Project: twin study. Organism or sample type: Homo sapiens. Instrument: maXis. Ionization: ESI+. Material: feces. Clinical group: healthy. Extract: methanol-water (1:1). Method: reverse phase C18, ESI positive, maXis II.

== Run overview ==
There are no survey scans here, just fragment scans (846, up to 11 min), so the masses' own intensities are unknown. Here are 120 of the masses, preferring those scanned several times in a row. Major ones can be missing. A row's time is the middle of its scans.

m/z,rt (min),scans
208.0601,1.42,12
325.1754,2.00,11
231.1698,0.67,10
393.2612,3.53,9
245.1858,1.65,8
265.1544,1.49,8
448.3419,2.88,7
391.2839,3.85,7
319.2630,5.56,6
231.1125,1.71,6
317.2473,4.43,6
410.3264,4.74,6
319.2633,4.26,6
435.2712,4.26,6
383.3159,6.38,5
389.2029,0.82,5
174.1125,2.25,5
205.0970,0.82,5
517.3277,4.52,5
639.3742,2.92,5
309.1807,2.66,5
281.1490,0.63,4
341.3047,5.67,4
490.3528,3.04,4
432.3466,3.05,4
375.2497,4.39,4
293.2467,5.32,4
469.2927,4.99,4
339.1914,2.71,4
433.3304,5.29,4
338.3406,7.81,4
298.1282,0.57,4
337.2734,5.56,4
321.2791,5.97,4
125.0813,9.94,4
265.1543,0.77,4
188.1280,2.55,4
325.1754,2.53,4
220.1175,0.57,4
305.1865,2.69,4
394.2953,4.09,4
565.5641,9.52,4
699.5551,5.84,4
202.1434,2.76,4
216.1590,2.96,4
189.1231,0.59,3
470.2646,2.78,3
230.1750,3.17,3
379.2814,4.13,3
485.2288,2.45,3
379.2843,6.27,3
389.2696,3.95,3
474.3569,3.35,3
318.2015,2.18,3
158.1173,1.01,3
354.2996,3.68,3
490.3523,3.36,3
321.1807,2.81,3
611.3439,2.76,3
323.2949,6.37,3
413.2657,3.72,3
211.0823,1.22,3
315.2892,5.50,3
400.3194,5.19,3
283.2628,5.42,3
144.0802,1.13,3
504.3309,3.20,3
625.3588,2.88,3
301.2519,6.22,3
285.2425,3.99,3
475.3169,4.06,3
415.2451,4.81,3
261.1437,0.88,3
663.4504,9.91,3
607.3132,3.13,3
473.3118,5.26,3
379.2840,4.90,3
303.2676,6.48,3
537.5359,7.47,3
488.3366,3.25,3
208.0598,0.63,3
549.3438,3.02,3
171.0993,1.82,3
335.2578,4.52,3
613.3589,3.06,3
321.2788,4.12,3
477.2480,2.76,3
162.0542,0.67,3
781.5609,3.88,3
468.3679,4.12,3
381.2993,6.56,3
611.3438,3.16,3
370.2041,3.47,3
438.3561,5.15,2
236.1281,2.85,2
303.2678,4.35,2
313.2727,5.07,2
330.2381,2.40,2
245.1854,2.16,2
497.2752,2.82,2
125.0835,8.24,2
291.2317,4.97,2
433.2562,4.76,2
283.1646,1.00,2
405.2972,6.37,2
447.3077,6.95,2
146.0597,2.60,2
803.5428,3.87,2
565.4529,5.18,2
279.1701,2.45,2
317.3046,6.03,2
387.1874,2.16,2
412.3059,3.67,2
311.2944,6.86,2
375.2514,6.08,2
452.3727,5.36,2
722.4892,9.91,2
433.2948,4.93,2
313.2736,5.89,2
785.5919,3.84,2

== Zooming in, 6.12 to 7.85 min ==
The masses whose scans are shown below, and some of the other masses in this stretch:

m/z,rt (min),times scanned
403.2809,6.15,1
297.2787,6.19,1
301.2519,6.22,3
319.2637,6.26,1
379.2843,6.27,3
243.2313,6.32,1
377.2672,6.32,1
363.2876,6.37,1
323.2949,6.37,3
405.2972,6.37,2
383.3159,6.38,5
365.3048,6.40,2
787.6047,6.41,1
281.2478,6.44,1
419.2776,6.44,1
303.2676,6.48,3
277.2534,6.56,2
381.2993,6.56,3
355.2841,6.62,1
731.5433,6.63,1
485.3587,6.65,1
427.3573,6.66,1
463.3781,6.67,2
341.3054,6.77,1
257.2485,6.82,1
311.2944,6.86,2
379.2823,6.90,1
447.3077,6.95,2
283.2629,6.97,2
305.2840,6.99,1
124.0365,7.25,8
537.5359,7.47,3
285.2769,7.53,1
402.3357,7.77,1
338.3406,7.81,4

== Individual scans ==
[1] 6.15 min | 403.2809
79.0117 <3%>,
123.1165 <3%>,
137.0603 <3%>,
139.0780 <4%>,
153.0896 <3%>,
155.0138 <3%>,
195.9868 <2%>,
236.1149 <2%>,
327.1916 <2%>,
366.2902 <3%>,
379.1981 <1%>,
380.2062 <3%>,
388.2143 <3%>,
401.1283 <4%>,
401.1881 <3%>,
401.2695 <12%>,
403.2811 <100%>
Small ions: 137.0603 C8H9O2+, 123.1165 C9H15+. Formula: undetermined. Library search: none.

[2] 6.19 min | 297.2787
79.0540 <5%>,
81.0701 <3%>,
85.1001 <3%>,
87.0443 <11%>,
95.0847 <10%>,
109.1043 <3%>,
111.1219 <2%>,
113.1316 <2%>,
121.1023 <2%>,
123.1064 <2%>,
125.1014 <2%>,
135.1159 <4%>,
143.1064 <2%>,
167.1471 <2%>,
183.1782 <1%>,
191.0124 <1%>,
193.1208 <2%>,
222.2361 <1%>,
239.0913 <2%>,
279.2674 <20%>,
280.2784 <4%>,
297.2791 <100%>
Composition C19H37O2+; not identified further.
Annotated peaks: m/z 79.0540 C6H7+; m/z 81.0701 C6H9+; m/z 85.1001 C6H13+; m/z 87.0443 C4H7O2+; m/z 95.0847 C7H11+; m/z 113.1316 C8H17+; m/z 135.1159 C10H15+; m/z 143.1064 C8H15O2+; m/z 279.2674 C19H35O+ (loss of H2O); m/z 297.2791 C19H37O2+ (precursor)

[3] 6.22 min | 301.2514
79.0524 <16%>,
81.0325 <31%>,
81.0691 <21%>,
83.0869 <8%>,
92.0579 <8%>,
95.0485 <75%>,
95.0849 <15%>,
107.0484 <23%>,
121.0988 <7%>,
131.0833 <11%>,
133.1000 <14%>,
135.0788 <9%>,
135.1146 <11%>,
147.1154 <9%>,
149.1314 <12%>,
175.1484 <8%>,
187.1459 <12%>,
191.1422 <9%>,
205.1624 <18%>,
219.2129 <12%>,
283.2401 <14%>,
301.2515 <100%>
Composition C21H33O+; not identified further.
Chance of each structure for C21H32O [M+H]+: 2-[(1E,8Z,11Z)-heptadeca-1,8,11-trienyl]furan, CCCCCC=CCC=CCCCCCC=Cc1ccco1, p=19%; something else, p=81%
Annotated peaks: m/z 81.0325 C5H5O+; m/z 81.0691 C6H9+; m/z 95.0485 C6H7O+; m/z 95.0849 C7H11+; m/z 107.0484 C7H7O+; m/z 133.1000 C10H13+; m/z 147.1154 C11H15+; m/z 149.1314 C11H17+; m/z 175.1484 C13H19+; m/z 191.1422 C13H19O+; m/z 283.2401 C21H31+ (loss of H2O); m/z 301.2515 C21H33O+ (precursor)

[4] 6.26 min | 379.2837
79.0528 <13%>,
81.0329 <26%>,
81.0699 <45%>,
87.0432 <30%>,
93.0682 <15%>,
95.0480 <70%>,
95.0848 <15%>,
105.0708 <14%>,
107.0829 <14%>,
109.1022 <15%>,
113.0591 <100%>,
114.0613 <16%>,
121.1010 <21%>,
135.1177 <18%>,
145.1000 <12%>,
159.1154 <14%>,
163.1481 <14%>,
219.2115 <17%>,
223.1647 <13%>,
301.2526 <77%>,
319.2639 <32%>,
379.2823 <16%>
[M+H]+ of C23H38O4; a weak lead is Persenone A, CCCCCC=CCC=CCCCCCC=CC(=O)CC(O)COC(C)=O or something close to it.
Annotated peaks: m/z 81.0329 C5H5O+; m/z 81.0699 C6H9+; m/z 87.0432 C4H7O2+; m/z 95.0480 C6H7O+; m/z 95.0848 C7H11+; m/z 113.0591 C6H9O2+; m/z 121.1010 C9H13+; m/z 145.1000 C11H13+; m/z 159.1154 C12H15+; m/z 163.1481 C12H19+; m/z 219.2115 C16H27+; m/z 301.2526 C21H33O+ (loss of C2H6O3); m/z 319.2639 C21H35O2+ (loss of C2H4O2); m/z 379.2823 C23H39O4+ (precursor)

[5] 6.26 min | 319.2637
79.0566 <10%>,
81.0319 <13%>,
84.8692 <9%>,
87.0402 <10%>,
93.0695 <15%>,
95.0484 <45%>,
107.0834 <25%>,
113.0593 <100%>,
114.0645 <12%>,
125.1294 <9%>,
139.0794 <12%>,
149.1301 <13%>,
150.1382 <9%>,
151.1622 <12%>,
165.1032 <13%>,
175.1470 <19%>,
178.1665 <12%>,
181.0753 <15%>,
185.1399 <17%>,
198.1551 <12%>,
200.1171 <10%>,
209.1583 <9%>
Tentative composition C21H35O2+.
Chance of each structure for C21H34O2 [M+H]+: 3alpha-hydroxy-5alpha-pregnan-20-one, CC(=O)C1CCC2C3CCC4CC(O)CCC4(C)C3CCC12C, p=34%; [4-(4-propylcyclohexyl)cyclohexyl] hexa-2,4-dienoate, CC=CC=CC(=O)OC1CCC(C2CCC(CCC)CC2)CC1, p=8%; CC(=O)OC1CCC2C3CCC4CCCCC4(C)C3CCC12C, p=7%; something else, p=51%
Annotated peaks: m/z 93.0695 C7H9+; m/z 95.0484 C6H7O+; m/z 113.0593 C6H9O2+; m/z 175.1470 C13H19+

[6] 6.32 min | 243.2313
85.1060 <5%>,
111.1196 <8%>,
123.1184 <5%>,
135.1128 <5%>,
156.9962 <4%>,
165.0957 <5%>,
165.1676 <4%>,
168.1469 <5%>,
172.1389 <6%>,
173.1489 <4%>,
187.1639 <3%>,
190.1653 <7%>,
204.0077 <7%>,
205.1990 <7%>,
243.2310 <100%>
Tentative composition C15H31O2+. A better scan would help confirm this.

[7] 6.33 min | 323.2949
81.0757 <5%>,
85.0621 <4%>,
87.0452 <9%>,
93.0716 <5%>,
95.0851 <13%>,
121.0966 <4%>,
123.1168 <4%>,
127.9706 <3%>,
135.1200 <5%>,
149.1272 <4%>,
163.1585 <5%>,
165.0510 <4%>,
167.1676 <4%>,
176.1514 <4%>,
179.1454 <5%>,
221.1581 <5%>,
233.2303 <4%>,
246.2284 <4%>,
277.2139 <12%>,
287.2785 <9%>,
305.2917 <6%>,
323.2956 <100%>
Tentative composition C21H39O2+.

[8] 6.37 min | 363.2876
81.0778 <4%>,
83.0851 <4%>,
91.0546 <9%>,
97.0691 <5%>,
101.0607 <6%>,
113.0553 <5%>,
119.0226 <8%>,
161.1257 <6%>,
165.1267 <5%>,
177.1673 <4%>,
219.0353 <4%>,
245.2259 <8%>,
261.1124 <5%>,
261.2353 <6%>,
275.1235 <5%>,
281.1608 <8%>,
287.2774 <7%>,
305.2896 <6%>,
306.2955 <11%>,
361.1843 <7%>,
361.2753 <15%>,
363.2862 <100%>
Small ions: 91.0546 C7H7+, 83.0851 C6H11+. Commonly read as 91.0546 (benzyl or tropylium), though other structures fit. Formula: undetermined. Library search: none.

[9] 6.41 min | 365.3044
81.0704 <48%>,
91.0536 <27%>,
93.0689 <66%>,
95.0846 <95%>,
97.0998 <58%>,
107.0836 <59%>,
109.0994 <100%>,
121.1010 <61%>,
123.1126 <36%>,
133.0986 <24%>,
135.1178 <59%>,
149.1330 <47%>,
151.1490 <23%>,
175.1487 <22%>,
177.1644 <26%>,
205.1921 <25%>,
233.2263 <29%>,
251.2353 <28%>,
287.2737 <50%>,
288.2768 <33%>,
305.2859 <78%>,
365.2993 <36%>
Composition C23H41O3+; not identified further.

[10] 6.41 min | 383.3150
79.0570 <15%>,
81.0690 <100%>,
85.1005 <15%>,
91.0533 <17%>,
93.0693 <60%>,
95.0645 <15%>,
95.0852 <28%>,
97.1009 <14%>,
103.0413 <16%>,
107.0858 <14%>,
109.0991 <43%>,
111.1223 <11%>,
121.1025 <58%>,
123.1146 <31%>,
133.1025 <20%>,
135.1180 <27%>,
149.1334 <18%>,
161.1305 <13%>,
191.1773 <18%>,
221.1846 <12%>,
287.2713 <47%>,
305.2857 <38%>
Composition C23H43O4+; not identified further. A better scan would help confirm this.

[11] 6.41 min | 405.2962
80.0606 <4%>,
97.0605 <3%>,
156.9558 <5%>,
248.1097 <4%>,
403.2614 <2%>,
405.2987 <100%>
Composition C23H42NaO4+; not identified further. Another ion of the same compound would help confirm this.

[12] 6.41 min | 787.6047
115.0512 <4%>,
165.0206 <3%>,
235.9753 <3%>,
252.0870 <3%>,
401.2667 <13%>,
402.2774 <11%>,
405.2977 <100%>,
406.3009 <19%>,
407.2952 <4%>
Ion C46H84NaO8+, likely [2M+Na]+ of C23H42O4; structure open. Another ion of the same compound would help confirm this.
Annotated peaks: m/z 402.2774 C25H38O4+•

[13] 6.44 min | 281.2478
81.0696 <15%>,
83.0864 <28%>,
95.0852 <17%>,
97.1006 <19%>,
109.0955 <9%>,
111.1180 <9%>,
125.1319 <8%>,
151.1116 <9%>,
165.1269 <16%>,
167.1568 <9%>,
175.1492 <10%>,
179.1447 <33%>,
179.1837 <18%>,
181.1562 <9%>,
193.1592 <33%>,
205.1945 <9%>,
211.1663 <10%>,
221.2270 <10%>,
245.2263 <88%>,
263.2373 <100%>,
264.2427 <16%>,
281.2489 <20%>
Likely the lipid FA 18:2 (C18H32O2, [M+H]+).
Annotated peaks: m/z 81.0696 C6H9+; m/z 95.0852 C7H11+; m/z 97.1006 C7H13+; m/z 125.1319 C9H17+; m/z 151.1116 C10H15O+; m/z 165.1269 C11H17O+; m/z 193.1592 C13H21O+ (loss of C5H12O); m/z 205.1945 C15H25+ (loss of C3H8O2); m/z 221.2270 C16H29+ (loss of C2H4O2); m/z 245.2263 C18H29+ (loss of 2 H2O); m/z 263.2373 C18H31O+ (loss of H2O); m/z 281.2489 C18H33O2+ (precursor)

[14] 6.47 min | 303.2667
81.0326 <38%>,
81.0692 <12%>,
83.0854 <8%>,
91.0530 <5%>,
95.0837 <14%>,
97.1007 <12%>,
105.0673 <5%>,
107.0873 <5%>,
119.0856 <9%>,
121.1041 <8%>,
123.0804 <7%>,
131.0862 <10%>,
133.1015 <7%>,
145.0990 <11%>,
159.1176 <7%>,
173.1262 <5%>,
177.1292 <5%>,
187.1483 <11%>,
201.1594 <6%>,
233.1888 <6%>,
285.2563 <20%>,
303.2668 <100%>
Composition C21H35O+; not identified further.
Annotated peaks: m/z 81.0326 C5H5O+; m/z 81.0692 C6H9+; m/z 83.0854 C6H11+; m/z 91.0530 C7H7+; m/z 97.1007 C7H13+; m/z 119.0856 C9H11+; m/z 123.0804 C8H11O+; m/z 131.0862 C10H11+; m/z 133.1015 C10H13+; m/z 187.1483 C14H19+; m/z 233.1888 C16H25O+ (loss of C5H10); m/z 285.2563 C21H33+ (loss of H2O); m/z 303.2668 C21H35O+ (precursor)

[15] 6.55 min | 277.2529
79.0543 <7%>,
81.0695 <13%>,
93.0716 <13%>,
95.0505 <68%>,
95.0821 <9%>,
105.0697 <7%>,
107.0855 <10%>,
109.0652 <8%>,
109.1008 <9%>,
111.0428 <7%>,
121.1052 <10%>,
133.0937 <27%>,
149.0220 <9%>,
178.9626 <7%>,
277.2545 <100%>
Small ions: 109.1008 C8H13+, 109.0652 C7H9O+, 107.0855 C8H11+, 105.0697 C8H9+, 81.0695 C6H9+, 79.0543 C6H7+. Formula: undetermined. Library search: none.

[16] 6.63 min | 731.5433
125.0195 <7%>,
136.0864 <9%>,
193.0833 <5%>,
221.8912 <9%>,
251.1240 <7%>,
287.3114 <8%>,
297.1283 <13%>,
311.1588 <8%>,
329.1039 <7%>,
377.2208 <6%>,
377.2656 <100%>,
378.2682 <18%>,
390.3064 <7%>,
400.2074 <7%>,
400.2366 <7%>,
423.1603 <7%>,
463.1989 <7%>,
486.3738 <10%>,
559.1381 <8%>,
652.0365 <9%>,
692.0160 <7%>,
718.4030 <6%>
Tentative composition C42H76NaO8+. Another ion of the same compound would help confirm this.
Annotated peaks: m/z 125.0195 C4H6NaO3+; m/z 193.0833 C9H14NaO3+; m/z 251.1240 C12H20NaO4+

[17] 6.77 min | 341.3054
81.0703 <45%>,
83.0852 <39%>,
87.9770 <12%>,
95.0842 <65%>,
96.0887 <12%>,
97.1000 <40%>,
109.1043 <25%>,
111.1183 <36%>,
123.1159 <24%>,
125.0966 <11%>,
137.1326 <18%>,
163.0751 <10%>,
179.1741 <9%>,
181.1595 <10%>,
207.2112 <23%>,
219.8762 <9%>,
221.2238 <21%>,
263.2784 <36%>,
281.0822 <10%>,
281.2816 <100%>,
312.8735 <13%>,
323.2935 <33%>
Composition C21H41O3+; not identified further.
Annotated peaks: m/z 81.0703 C6H9+; m/z 83.0852 C6H11+; m/z 95.0842 C7H11+; m/z 97.1000 C7H13+; m/z 123.1159 C9H15+; m/z 125.0966 C8H13O+; m/z 137.1326 C10H17+; m/z 207.2112 C15H27+; m/z 281.2816 C19H37O+ (loss of C2H4O2); m/z 323.2935 C21H39O2+ (loss of H2O)

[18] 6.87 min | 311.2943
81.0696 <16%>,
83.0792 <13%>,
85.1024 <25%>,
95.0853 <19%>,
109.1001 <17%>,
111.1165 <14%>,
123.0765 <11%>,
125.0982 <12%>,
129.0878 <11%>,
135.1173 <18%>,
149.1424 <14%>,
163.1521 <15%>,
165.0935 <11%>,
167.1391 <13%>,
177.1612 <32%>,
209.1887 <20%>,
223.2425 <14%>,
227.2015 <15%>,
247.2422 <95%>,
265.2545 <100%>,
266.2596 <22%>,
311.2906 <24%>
Composition C20H39O2+; not identified further.

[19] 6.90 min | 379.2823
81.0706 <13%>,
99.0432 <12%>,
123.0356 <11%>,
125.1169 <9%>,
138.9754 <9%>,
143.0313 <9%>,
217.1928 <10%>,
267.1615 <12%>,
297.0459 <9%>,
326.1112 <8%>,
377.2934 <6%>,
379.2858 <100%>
Tentative composition C23H39O4+. A better scan would help confirm this.

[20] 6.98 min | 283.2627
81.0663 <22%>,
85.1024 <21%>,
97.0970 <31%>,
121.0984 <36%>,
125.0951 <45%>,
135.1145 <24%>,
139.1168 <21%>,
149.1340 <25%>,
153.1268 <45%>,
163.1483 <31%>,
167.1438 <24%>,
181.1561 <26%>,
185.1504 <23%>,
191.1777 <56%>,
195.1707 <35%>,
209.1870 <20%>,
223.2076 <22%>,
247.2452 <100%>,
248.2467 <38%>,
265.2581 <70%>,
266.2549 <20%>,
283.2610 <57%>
Composition C18H35O2+; not identified further. Some main peaks are unassigned, so the spectrum may be mixed.

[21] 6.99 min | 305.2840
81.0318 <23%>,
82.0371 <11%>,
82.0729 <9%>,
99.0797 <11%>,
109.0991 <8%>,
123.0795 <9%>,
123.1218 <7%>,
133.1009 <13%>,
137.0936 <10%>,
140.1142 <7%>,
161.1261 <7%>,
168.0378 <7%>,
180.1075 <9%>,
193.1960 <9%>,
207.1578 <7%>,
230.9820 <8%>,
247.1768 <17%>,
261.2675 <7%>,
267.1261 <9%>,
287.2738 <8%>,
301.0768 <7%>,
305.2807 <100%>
Tentative composition C21H37O+.

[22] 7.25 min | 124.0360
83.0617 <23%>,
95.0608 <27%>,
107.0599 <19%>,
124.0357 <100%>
Likely inorganic or metal-containing ion. A better scan would help confirm this.

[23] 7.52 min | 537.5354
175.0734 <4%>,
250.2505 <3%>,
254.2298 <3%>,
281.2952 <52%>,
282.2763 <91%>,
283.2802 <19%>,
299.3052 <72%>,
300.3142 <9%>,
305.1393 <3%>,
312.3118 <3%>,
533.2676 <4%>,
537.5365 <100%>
[M+H]+ of C34H68N2O2; a weak lead is N-[2-(hexadecanoylamino)ethyl]hexadecanamide, CCCCCCCCCCCCCCCC(=O)NCCNC(=O)CCCCCCCCCCCCCCC or something close to it.
Annotated peaks: m/z 281.2952 C18H37N2+; m/z 282.2763 C18H36NO+; m/z 299.3052 C18H39N2O+; m/z 537.5365 C34H69N2O2+ (precursor)

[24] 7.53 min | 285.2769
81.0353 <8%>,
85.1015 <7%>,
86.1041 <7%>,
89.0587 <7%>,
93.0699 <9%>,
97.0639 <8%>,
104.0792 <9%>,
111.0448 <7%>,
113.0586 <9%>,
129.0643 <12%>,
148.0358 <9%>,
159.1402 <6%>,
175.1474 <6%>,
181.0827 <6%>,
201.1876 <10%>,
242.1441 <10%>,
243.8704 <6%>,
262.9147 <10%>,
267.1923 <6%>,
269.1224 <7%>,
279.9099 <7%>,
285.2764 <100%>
Tentative composition C18H37O2+. A better scan would help confirm this.

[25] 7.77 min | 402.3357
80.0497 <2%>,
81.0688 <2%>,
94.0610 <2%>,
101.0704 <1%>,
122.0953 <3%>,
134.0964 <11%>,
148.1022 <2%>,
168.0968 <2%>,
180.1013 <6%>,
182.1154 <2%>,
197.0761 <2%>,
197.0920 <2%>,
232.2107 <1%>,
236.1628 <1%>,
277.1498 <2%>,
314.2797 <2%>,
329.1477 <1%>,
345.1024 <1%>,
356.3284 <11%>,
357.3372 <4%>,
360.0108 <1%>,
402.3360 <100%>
Tentative composition C26H44NO2+.
Annotated peaks: m/z 80.0497 C5H6N+; m/z 81.0688 C6H9+; m/z 122.0953 C8H12N+; m/z 134.0964 C9H12N+; m/z 180.1013 C10H14NO2+; m/z 236.1628 C14H22NO2+; m/z 356.3284 C25H42N+ (loss of CH2O2); m/z 357.3372 C25H43N+•; m/z 402.3360 C26H44NO2+ (precursor)

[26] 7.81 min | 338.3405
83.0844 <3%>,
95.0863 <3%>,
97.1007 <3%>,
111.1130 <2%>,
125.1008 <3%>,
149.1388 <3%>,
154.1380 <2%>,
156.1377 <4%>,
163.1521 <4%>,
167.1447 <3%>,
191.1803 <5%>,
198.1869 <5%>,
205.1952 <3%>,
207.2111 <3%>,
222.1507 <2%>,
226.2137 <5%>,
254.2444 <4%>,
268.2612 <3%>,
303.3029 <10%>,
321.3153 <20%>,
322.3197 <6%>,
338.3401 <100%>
Likely the lipid FA 22:1 amide (C22H43NO, [M+H]+).

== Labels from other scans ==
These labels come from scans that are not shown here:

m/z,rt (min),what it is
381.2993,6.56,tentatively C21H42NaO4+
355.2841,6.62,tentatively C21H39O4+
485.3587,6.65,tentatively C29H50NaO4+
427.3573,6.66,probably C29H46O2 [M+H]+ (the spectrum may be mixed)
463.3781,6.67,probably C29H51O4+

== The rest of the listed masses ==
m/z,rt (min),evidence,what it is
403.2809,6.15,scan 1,no label
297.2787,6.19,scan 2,C19H37O2+
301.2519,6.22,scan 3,C21H33O+
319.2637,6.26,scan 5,tentatively C21H35O2+
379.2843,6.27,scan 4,"tentatively Persenone A or an isomer, C23H38O4 [M+H]+"
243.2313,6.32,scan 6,tentatively C15H31O2+
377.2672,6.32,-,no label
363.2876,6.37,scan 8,no label
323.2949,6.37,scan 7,tentatively C21H39O2+
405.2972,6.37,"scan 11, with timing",probably [M+Na]+ of the molecule that gives 787.6047 (C23H42O4)
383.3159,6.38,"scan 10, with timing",probably [M+H]+ of the molecule that gives 787.6047 (C23H42O4)
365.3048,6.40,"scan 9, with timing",probably [M+H-H2O]+ of the molecule that gives 787.6047 (C23H42O4)
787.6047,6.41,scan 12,probably C23H42O4 [2M+Na]+
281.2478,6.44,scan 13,"likely FA 18:2, C18H32O2 [M+H]+"
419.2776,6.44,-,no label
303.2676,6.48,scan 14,C21H35O+
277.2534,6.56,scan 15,no label
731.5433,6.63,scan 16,tentatively C42H76NaO8+
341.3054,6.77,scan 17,C21H41O3+
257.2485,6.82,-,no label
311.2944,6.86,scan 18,probably C20H39O2+
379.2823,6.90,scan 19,tentatively C23H39O4+
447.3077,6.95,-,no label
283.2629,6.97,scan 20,probably C18H35O2+ (the spectrum may be mixed)
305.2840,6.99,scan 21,tentatively C21H37O+
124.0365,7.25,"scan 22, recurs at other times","probably an inorganic or metal-containing ion (perhaps background, or a peak's tail)"
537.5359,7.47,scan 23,"tentatively N-[2-(hexadecanoylamino)ethyl]hexadecanamide or an isomer, C34H68N2O2 [M+H]+, usually a lab contaminant"
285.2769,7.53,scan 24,tentatively C18H37O2+
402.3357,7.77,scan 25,tentatively C26H44NO2+
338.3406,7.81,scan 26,"likely FA 22:1 amide, C22H43NO [M+H]+, usually a lab contaminant"

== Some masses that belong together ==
- At 6.41 min, 4 masses probably come from one molecule, C23H42O4: 787.6047 [2M+Na]+, 383.3159 [M+H]+, 405.2972 [M+Na]+ and 365.3048 [M+H-H2O]+.